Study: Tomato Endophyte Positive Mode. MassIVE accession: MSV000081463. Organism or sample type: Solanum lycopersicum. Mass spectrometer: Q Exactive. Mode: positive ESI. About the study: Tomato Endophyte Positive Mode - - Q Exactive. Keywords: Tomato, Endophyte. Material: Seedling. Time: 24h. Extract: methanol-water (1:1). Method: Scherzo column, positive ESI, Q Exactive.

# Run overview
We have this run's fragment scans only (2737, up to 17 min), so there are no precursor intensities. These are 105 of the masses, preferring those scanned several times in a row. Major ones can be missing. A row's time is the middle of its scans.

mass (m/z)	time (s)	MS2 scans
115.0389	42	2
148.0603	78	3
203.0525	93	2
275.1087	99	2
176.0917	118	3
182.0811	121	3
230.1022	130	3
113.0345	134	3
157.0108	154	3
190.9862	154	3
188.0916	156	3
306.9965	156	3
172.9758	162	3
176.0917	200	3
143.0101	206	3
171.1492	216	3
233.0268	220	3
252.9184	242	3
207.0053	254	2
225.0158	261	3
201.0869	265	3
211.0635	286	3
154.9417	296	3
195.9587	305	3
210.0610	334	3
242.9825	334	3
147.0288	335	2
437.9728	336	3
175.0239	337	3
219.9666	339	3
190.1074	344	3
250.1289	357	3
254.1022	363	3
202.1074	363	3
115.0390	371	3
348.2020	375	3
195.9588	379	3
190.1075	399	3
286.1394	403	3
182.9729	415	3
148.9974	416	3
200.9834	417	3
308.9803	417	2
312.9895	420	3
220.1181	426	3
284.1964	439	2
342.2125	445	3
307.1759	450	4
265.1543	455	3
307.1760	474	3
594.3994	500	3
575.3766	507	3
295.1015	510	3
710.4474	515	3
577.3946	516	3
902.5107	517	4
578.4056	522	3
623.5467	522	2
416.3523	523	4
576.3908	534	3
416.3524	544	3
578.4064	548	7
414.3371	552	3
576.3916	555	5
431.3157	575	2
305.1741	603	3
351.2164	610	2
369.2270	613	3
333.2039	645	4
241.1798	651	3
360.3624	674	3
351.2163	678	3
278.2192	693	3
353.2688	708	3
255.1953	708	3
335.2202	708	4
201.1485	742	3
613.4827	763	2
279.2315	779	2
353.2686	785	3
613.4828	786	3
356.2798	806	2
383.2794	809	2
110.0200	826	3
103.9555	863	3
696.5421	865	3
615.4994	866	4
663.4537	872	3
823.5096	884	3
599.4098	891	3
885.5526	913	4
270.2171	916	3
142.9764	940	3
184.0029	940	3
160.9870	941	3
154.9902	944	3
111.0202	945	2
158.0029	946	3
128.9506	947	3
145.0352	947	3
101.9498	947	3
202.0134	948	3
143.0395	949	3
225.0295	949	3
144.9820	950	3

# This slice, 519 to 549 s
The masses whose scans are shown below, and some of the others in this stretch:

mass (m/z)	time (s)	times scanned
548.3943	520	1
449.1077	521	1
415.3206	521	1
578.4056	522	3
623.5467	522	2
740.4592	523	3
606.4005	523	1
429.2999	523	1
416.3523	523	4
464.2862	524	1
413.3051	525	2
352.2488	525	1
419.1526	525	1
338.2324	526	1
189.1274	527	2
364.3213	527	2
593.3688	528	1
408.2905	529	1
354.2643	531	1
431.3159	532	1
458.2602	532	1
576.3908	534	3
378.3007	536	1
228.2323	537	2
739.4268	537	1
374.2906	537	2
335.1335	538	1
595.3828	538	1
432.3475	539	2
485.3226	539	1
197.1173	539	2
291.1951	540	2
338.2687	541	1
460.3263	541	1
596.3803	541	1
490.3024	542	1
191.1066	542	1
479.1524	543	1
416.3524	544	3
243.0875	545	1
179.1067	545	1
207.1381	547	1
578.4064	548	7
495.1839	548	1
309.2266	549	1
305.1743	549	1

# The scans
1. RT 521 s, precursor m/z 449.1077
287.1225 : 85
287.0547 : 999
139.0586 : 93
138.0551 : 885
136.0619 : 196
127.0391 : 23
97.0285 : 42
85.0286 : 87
Ion formula C21H21O11+; adduct and structure open. Much of the strong signal is not assigned to this ion.

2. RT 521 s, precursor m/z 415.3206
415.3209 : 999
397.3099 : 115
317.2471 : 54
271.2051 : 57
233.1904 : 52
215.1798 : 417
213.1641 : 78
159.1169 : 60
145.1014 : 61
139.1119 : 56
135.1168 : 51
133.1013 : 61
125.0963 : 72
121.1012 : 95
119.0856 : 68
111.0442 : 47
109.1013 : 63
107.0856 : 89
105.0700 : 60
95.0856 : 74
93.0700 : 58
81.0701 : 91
Ion formula C27H43O3+; adduct and structure open. Possibly formed in the source.
Assigned peaks:
- 81.0701 = C6H9+
- 93.0700 = C7H9+
- 95.0856 = C7H11+
- 105.0700 = C8H9+
- 107.0856 = C8H11+
- 109.1013 = C8H13+
- 111.0442 = C6H7O2+
- 119.0856 = C9H11+
- 121.1012 = C9H13+
- 125.0963 = C8H13O+
- 133.1013 = C10H13+
- 135.1168 = C10H15+
- 139.1119 = C9H15O+
- 145.1014 = C11H13+
- 159.1169 = C12H15+
- 213.1641 = C16H21+
- 215.1798 = C16H23+
- 233.1904 = C16H25O+
- 271.2051 = C19H27O+
- 317.2471 = C21H33O2+
- 397.3099 = C27H41O2+
- 415.3209 = precursor

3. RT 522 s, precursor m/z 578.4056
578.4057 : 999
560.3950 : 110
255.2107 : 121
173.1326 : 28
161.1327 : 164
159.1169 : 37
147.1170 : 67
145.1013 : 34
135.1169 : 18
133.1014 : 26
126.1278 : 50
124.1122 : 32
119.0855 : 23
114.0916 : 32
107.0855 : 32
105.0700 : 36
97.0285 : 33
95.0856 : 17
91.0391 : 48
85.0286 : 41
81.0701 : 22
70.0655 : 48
Ion formula C33H56NO7+; adduct and structure open. Likely class: Steroids and steroid derivatives.
Assigned peaks:
- 70.0655 = C4H8N+
- 81.0701 = C6H9+
- 85.0286 = C4H5O2+
- 91.0391 = C3H7O3+
- 95.0856 = C7H11+
- 97.0285 = C5H5O2+
- 105.0700 = C8H9+
- 107.0855 = C8H11+
- 114.0916 = C6H12NO+
- 119.0855 = C9H11+
- 124.1122 = C8H14N+
- 126.1278 = C8H16N+
- 133.1014 = C10H13+
- 135.1169 = C10H15+
- 145.1013 = C11H13+
- 147.1170 = C11H15+
- 159.1169 = C12H15+
- 161.1327 = C12H17+
- 173.1326 = C13H17+
- 255.2107 = C19H27+
- 560.3950 = C33H54NO6+
- 578.4057 = precursor

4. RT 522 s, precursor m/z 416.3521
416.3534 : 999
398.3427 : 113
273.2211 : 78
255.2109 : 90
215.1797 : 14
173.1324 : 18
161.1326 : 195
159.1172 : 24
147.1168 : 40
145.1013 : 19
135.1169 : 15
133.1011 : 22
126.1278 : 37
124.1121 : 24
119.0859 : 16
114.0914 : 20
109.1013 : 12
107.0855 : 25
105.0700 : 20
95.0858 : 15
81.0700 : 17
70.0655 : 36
Neutral formula C27H45NO2 ([M+H]+); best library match Tomatidine, SMILES CC12CCC(O)CC1CCC1C2CCC2(C)C1CC1OC3(CCC(C)CN3)C(C)C12. Belongs to Steroids and steroid derivatives.
Assigned peaks:
- 70.0655 = C4H8N+
- 81.0700 = C6H9+
- 95.0858 = C7H11+
- 105.0700 = C8H9+
- 107.0855 = C8H11+
- 109.1013 = C8H13+
- 114.0914 = C6H12NO+
- 119.0859 = C9H11+
- 124.1121 = C8H14N+
- 126.1278 = C8H16N+
- 133.1011 = C10H13+
- 135.1169 = C10H15+
- 145.1013 = C11H13+
- 147.1168 = C11H15+
- 159.1172 = C12H15+
- 161.1326 = C12H17+
- 173.1324 = C13H17+
- 215.1797 = C16H23+
- 255.2109 = C19H27+
- 273.2211 = C19H29O+
- 398.3427 = C27H44NO+
- 416.3534 = precursor

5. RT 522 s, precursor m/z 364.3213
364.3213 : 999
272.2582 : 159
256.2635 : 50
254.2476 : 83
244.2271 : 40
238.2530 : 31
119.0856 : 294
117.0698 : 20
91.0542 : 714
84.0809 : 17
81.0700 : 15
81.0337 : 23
Ion formula C23H42NO2+; adduct and structure open. Likely class: Benzene and substituted derivatives.
Assigned peaks:
- 91.0542 = C7H7+
- 119.0856 = C9H11+
- 238.2530 = C16H32N+
- 244.2271 = C14H30NO2+
- 254.2476 = C16H32NO+
- 256.2635 = C16H34NO+
- 272.2582 = C16H34NO2+
- 364.3213 = precursor

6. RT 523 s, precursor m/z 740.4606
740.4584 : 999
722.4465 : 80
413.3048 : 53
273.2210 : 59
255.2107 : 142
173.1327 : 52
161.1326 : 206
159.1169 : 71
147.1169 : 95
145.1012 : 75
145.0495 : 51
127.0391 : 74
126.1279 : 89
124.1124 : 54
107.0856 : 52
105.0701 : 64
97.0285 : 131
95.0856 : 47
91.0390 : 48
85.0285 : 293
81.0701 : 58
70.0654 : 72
Likely formula C39H65NO12 ([M+H]+, ion C39H66NO12+). Likely class: Steroids and steroid derivatives.
Assigned peaks:
- 70.0654 = C4H8N+
- 81.0701 = C6H9+
- 85.0285 = C4H5O2+
- 91.0390 = C3H7O3+
- 95.0856 = C7H11+
- 97.0285 = C5H5O2+
- 105.0701 = C8H9+
- 107.0856 = C8H11+
- 124.1124 = C8H14N+
- 126.1279 = C8H16N+
- 127.0391 = C6H7O3+
- 145.0495 = C6H9O4+
- 145.1012 = C11H13+
- 147.1169 = C11H15+
- 159.1169 = C12H15+
- 161.1326 = C12H17+
- 173.1327 = C13H17+
- 255.2107 = C19H27+
- 273.2210 = C19H29O+
- 413.3048 = C27H41O3+
- 722.4465 = C39H64NO11+
- 740.4584 = precursor

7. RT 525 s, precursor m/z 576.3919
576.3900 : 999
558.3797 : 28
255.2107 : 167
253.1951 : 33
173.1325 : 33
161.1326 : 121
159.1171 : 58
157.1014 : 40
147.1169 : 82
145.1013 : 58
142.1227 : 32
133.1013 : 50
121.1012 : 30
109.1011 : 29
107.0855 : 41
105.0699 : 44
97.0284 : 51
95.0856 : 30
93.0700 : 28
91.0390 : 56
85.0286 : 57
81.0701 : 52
Likely formula C33H53NO7 ([M+H]+, ion C33H54NO7+). Likely class: Steroids and steroid derivatives.
Assigned peaks:
- 81.0701 = C6H9+
- 85.0286 = C4H5O2+
- 91.0390 = C3H7O3+
- 93.0700 = C7H9+
- 95.0856 = C7H11+
- 97.0284 = C5H5O2+
- 105.0699 = C8H9+
- 107.0855 = C8H11+
- 109.1011 = C8H13+
- 121.1012 = C9H13+
- 133.1013 = C10H13+
- 142.1227 = C8H16NO+
- 145.1013 = C11H13+
- 147.1169 = C11H15+
- 157.1014 = C12H13+
- 159.1171 = C12H15+
- 161.1326 = C12H17+
- 173.1325 = C13H17+
- 253.1951 = C19H25+
- 255.2107 = C19H27+
- 558.3797 = C33H52NO6+
- 576.3900 = precursor

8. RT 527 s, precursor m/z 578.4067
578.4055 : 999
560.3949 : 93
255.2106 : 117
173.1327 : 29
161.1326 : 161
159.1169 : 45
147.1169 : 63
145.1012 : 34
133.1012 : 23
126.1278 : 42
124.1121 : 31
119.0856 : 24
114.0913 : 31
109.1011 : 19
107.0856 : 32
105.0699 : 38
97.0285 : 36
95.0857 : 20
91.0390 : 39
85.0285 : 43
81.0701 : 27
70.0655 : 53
Likely formula C33H55NO7 ([M+H]+, ion C33H56NO7+). Likely class: Steroids and steroid derivatives.
Assigned peaks:
- 70.0655 = C4H8N+
- 81.0701 = C6H9+
- 85.0285 = C4H5O2+
- 91.0390 = C3H7O3+
- 95.0857 = C7H11+
- 97.0285 = C5H5O2+
- 105.0699 = C8H9+
- 107.0856 = C8H11+
- 109.1011 = C8H13+
- 114.0913 = C6H12NO+
- 119.0856 = C9H11+
- 124.1121 = C8H14N+
- 126.1278 = C8H16N+
- 133.1012 = C10H13+
- 145.1012 = C11H13+
- 147.1169 = C11H15+
- 159.1169 = C12H15+
- 161.1326 = C12H17+
- 173.1327 = C13H17+
- 255.2106 = C19H27+
- 560.3949 = C33H54NO6+
- 578.4055 = precursor
Ranked candidates for C33H55NO7 [M+H]+:
- CC1CCC2(NC1)OC1CC3C4CCC5CC(OC6OC(CO)C(O)C(O)C6O)CCC5(C)C4CCC3(C)C1C2C, p=46%
- something else, p=54%

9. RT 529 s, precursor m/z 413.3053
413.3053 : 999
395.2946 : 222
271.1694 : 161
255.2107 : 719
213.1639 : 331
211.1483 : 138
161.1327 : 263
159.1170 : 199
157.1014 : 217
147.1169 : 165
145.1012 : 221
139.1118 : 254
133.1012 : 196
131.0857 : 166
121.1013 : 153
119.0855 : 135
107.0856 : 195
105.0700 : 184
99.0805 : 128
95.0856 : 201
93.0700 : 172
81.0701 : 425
Level 3: related to the [M+H]+ ion of Pregnenolone acetate, CC(=O)OC1CCC2(C)C(=CCC3C2CCC2(C)C(C(C)=O)CCC32)C1, with +C4H6 (+54.0470 Da). Ion C27H41O3+, neutral C27H40O3. The scaffold is a hypothesis.
Assigned peaks:
- 81.0701 = C6H9+
- 93.0700 = C7H9+
- 95.0856 = C7H11+
- 105.0700 = C8H9+
- 107.0856 = C8H11+
- 119.0855 = C9H11+
- 121.1013 = C9H13+
- 131.0857 = C10H11+
- 133.1012 = C10H13+
- 139.1118 = C9H15O+
- 145.1012 = C11H13+
- 147.1169 = C11H15+
- 157.1014 = C12H13+
- 159.1170 = C12H15+
- 161.1327 = C12H17+
- 211.1483 = C16H19+
- 213.1639 = C16H21+
- 255.2107 = C19H27+
- 413.3053 = precursor

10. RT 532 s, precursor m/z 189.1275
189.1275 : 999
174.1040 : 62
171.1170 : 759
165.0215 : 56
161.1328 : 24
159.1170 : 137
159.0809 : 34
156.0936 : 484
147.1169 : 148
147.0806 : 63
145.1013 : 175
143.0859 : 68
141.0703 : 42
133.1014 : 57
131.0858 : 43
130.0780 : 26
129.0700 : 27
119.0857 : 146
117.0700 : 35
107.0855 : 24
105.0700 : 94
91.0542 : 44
Ion formula C13H17O+; adduct and structure open.
Assigned peaks:
- 91.0542 = C7H7+
- 105.0700 = C8H9+
- 117.0700 = C9H9+
- 119.0857 = C9H11+
- 131.0858 = C10H11+
- 133.1014 = C10H13+
- 141.0703 = C11H9+
- 143.0859 = C11H11+
- 145.1013 = C11H13+
- 147.0806 = C10H11O+
- 147.1169 = C11H15+
- 156.0936 = C12H12+•
- 159.0809 = C11H11O+
- 159.1170 = C12H15+
- 171.1170 = C13H15+
- 189.1275 = precursor

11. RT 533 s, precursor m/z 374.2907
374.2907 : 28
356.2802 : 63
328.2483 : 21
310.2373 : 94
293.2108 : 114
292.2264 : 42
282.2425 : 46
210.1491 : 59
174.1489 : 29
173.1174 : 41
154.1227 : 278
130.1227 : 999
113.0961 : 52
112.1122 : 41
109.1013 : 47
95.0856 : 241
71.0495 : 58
Likely formula C20H39NO5 ([M+H]+, ion C20H40NO5+).
Assigned peaks:
- 71.0495 = C4H7O+
- 95.0856 = C7H11+
- 109.1013 = C8H13+
- 112.1122 = C7H14N+
- 113.0961 = C7H13O+
- 130.1227 = C7H16NO+
- 154.1227 = C9H16NO+
- 173.1174 = C9H17O3+
- 282.2425 = C17H32NO2+
- 292.2264 = C18H30NO2+
- 293.2108 = C18H29O3+
- 310.2373 = C18H32NO3+
- 356.2802 = C20H38NO4+
- 374.2907 = precursor

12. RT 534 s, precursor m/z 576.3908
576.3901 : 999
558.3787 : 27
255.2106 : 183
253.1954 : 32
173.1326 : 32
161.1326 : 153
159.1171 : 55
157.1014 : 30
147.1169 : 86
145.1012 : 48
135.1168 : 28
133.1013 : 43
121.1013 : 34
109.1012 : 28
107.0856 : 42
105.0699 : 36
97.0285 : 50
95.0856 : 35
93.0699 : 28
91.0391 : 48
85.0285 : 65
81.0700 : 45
Likely formula C33H53NO7 ([M+H]+, ion C33H54NO7+). Likely class: Steroids and steroid derivatives.
Assigned peaks:
- 81.0700 = C6H9+
- 85.0285 = C4H5O2+
- 91.0391 = C3H7O3+
- 93.0699 = C7H9+
- 95.0856 = C7H11+
- 97.0285 = C5H5O2+
- 105.0699 = C8H9+
- 107.0856 = C8H11+
- 109.1012 = C8H13+
- 121.1013 = C9H13+
- 133.1013 = C10H13+
- 135.1168 = C10H15+
- 145.1012 = C11H13+
- 147.1169 = C11H15+
- 157.1014 = C12H13+
- 159.1171 = C12H15+
- 161.1326 = C12H17+
- 173.1326 = C13H17+
- 253.1954 = C19H25+
- 255.2106 = C19H27+
- 558.3787 = C33H52NO6+
- 576.3901 = precursor

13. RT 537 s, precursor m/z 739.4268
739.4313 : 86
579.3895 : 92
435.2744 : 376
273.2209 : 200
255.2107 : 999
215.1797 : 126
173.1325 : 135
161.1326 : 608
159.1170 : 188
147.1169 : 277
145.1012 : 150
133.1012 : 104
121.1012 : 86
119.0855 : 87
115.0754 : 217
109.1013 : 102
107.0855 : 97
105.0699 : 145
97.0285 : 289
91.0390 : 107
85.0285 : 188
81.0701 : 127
Ion formula C39H63O13+; adduct and structure open. Likely class: Steroids and steroid derivatives.
Assigned peaks:
- 81.0701 = C6H9+
- 85.0285 = C4H5O2+
- 91.0390 = C3H7O3+
- 97.0285 = C5H5O2+
- 105.0699 = C8H9+
- 107.0855 = C8H11+
- 109.1013 = C8H13+
- 115.0754 = C6H11O2+
- 119.0855 = C9H11+
- 121.1012 = C9H13+
- 133.1012 = C10H13+
- 145.1012 = C11H13+
- 147.1169 = C11H15+
- 159.1170 = C12H15+
- 161.1326 = C12H17+
- 173.1325 = C13H17+
- 215.1797 = C16H23+
- 255.2107 = C19H27+
- 273.2209 = C19H29O+
- 435.2744 = C25H39O6+
- 579.3895 = C33H55O8+
- 739.4313 = precursor

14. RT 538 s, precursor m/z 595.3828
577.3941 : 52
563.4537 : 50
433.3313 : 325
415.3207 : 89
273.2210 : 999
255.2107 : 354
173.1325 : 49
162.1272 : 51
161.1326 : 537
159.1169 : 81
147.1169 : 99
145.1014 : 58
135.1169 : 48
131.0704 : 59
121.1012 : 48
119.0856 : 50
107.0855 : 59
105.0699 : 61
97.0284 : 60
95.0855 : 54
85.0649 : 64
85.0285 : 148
Likely formula C33H54O9 ([M+H]+, ion C33H55O9+). Likely class: Steroids and steroid derivatives.
Assigned peaks:
- 85.0285 = C4H5O2+
- 85.0649 = C5H9O+
- 95.0855 = C7H11+
- 97.0284 = C5H5O2+
- 105.0699 = C8H9+
- 107.0855 = C8H11+
- 119.0856 = C9H11+
- 121.1012 = C9H13+
- 131.0704 = C6H11O3+
- 135.1169 = C10H15+
- 145.1014 = C11H13+
- 147.1169 = C11H15+
- 159.1169 = C12H15+
- 161.1326 = C12H17+
- 173.1325 = C13H17+
- 255.2107 = C19H27+
- 273.2210 = C19H29O+
- 415.3207 = C27H43O3+
- 433.3313 = C27H45O4+

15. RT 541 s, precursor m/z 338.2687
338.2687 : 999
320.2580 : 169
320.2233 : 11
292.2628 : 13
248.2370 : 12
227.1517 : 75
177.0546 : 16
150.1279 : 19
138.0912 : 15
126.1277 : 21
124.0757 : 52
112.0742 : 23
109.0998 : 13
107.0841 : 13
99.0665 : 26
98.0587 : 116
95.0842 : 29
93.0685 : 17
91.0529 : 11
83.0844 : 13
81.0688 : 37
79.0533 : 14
Ion formula C20H36NO3+; adduct and structure open. A better scan would help confirm this.
Assigned peaks:
- 124.0757 = C7H10NO+
- 126.1277 = C8H16N+
- 138.0912 = C8H12NO+
- 150.1279 = C10H16N+
- 248.2370 = C17H30N+
- 292.2628 = C19H34NO+
- 320.2580 = C20H34NO2+
- 338.2687 = precursor

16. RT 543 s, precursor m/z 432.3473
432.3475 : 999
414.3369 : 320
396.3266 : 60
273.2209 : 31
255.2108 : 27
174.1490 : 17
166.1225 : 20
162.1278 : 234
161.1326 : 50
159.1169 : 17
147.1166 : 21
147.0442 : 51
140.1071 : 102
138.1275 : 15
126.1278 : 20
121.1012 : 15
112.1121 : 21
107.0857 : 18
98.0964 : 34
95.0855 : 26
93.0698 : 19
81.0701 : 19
Likely formula C27H45NO3 ([M+H]+, ion C27H46NO3+). Likely class: Steroids and steroid derivatives.
Assigned peaks:
- 81.0701 = C6H9+
- 93.0698 = C7H9+
- 95.0855 = C7H11+
- 98.0964 = C6H12N+
- 107.0857 = C8H11+
- 112.1121 = C7H14N+
- 121.1012 = C9H13+
- 126.1278 = C8H16N+
- 138.1275 = C9H16N+
- 140.1071 = C8H14NO+
- 147.0442 = C9H7O2+
- 147.1166 = C11H15+
- 159.1169 = C12H15+
- 161.1326 = C12H17+
- 162.1278 = C11H16N+
- 166.1225 = C10H16NO+
- 174.1490 = C9H20NO2+
- 255.2108 = C19H27+
- 273.2209 = C19H29O+
- 396.3266 = C27H42NO+
- 414.3369 = C27H44NO2+
- 432.3475 = precursor

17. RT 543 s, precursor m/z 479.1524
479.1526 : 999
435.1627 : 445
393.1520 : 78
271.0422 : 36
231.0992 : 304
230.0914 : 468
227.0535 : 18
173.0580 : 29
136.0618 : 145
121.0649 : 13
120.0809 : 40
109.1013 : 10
Likely formula C21H28O11 ([M+Na]+, ion C21H28NaO11+).
Assigned peaks:
- 173.0580 = C9H10NaO2+
- 230.0914 = C12H15NaO3+•
- 231.0992 = C12H16NaO3+
- 271.0422 = C9H12NaO8+
- 393.1520 = C18H26NaO8+
- 435.1627 = C20H28NaO9+
- 479.1526 = precursor

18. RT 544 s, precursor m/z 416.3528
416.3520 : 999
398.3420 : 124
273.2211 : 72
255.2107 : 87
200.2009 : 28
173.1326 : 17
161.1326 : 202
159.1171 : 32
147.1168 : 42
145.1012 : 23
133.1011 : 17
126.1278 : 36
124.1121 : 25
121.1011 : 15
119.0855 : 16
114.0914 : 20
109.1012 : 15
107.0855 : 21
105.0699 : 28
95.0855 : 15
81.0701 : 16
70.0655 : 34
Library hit: Tomatidine; C27H45NO2; [M+H]+; CC1CCC2(NC1)OC1CC3C4CCC5CC(O)CCC5(C)C4CCC3(C)C1C2C. Belongs to Lipids and lipid-like molecules > Steroids and steroid derivatives.
Assigned peaks:
- 70.0655 = C4H8N+
- 81.0701 = C6H9+
- 95.0855 = C7H11+
- 105.0699 = C8H9+
- 107.0855 = C8H11+
- 109.1012 = C8H13+
- 114.0914 = C6H12NO+
- 119.0855 = C9H11+
- 121.1011 = C9H13+
- 124.1121 = C8H14N+
- 126.1278 = C8H16N+
- 133.1011 = C10H13+
- 145.1012 = C11H13+
- 147.1168 = C11H15+
- 159.1171 = C12H15+
- 161.1326 = C12H17+
- 173.1326 = C13H17+
- 255.2107 = C19H27+
- 273.2211 = C19H29O+
- 398.3420 = C27H44NO+
- 416.3520 = precursor

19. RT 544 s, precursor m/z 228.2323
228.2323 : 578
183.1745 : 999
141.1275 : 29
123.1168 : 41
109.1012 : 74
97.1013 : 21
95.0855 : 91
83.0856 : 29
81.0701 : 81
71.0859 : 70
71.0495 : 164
Ion formula C14H30NO+; adduct and structure open.
Assigned peaks:
- 71.0495 = C4H7O+
- 71.0859 = C5H11+
- 81.0701 = C6H9+
- 95.0855 = C7H11+
- 109.1012 = C8H13+
- 123.1168 = C9H15+
- 183.1745 = C12H23O+
- 228.2323 = precursor

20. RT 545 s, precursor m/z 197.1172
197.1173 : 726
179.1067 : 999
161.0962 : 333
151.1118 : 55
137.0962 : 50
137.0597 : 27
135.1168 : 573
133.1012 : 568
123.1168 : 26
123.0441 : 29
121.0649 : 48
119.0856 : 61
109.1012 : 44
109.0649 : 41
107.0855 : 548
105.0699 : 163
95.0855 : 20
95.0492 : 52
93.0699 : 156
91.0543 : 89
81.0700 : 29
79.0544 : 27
Putatively Loliolide (C11H16O3, [M+H]+): O1C(=O)C=C2C(C)(C)CC(O)CC12C. Class: Benzofurans.
Assigned peaks:
- 79.0544 = C6H7+
- 81.0700 = C6H9+
- 91.0543 = C7H7+
- 93.0699 = C7H9+
- 95.0492 = C6H7O+
- 95.0855 = C7H11+
- 105.0699 = C8H9+
- 107.0855 = C8H11+
- 109.0649 = C7H9O+
- 109.1012 = C8H13+
- 119.0856 = C9H11+
- 121.0649 = C8H9O+
- 123.0441 = C7H7O2+
- 123.1168 = C9H15+
- 133.1012 = C10H13+
- 135.1168 = C10H15+
- 137.0597 = C8H9O2+
- 137.0962 = C9H13O+
- 151.1118 = C10H15O+
- 161.0962 = C11H13O+
- 179.1067 = C11H15O2+
- 197.1173 = precursor

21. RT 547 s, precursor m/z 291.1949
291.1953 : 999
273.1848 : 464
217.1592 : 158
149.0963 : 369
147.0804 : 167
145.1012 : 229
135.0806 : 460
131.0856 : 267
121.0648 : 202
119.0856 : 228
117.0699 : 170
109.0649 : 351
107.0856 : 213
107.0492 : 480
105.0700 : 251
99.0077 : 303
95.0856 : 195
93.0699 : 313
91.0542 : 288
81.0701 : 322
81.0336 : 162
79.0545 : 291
Level 3: related to the [M+H]+ ion of 5-[2-(furan-3-yl)ethyl]-8a-(hydroxymethyl)-5,6-dimethyl-3,4,4a,6,7,8-hexahydronaphthalene-1-carboxylic acid, CC1CCC2(CO)C(C(=O)O)=CCCC2C1(C)CCc1ccoc1, with -C2H2O (-42.0106 Da). That gives C18H26O3 ([M+H]+). Treat the relationship as a lead only.
Assigned peaks:
- 79.0545 = C6H7+
- 81.0336 = C5H5O+
- 81.0701 = C6H9+
- 91.0542 = C7H7+
- 93.0699 = C7H9+
- 95.0856 = C7H11+
- 105.0700 = C8H9+
- 107.0492 = C7H7O+
- 107.0856 = C8H11+
- 109.0649 = C7H9O+
- 117.0699 = C9H9+
- 119.0856 = C9H11+
- 121.0648 = C8H9O+
- 131.0856 = C10H11+
- 135.0806 = C9H11O+
- 145.1012 = C11H13+
- 147.0804 = C10H11O+
- 149.0963 = C10H13O+
- 273.1848 = C18H25O2+
- 291.1953 = precursor

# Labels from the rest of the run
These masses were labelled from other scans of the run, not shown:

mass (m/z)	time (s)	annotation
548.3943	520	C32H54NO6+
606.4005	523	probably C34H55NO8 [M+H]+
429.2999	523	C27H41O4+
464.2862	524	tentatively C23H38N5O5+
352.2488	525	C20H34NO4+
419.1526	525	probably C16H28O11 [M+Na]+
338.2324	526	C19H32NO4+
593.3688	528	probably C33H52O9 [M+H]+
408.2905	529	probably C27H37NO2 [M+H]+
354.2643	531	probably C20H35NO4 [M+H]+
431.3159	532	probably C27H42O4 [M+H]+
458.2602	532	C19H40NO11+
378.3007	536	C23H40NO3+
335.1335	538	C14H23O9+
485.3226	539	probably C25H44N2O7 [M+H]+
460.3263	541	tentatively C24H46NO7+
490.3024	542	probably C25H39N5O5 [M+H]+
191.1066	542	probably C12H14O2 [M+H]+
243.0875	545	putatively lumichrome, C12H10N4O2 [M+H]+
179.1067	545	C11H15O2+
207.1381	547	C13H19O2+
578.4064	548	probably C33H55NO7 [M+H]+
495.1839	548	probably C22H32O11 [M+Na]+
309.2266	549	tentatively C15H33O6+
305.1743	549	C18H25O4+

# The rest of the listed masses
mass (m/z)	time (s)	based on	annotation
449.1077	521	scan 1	probably C21H21O11+ (the spectrum may be mixed)
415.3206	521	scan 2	C27H43O3+
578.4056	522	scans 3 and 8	probably C33H55NO7 [M+H]+
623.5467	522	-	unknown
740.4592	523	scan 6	probably C39H65NO12 [M+H]+
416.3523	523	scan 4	putatively Tomatidine, C27H45NO2 [M+H]+
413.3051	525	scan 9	probably C27H40O3 [M+H]+
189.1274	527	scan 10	C13H17O+
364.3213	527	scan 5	C23H42NO2+
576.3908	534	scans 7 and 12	probably C33H53NO7 [M+H]+
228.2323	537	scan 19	C14H30NO+
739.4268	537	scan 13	C39H63O13+
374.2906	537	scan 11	probably C20H39NO5 [M+H]+
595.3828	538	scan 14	probably C33H54O9 [M+H]+
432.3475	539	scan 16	probably C27H45NO3 [M+H]+
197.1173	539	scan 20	putatively Loliolide, C11H16O3 [M+H]+
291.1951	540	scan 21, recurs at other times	probably C18H26O3 [M+H]+ (perhaps background, or a peak's tail)
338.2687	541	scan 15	probably C20H36NO3+
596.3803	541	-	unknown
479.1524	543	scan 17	probably C21H28O11 [M+Na]+
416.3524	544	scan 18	putatively Tomatidine, C27H45NO2 [M+H]+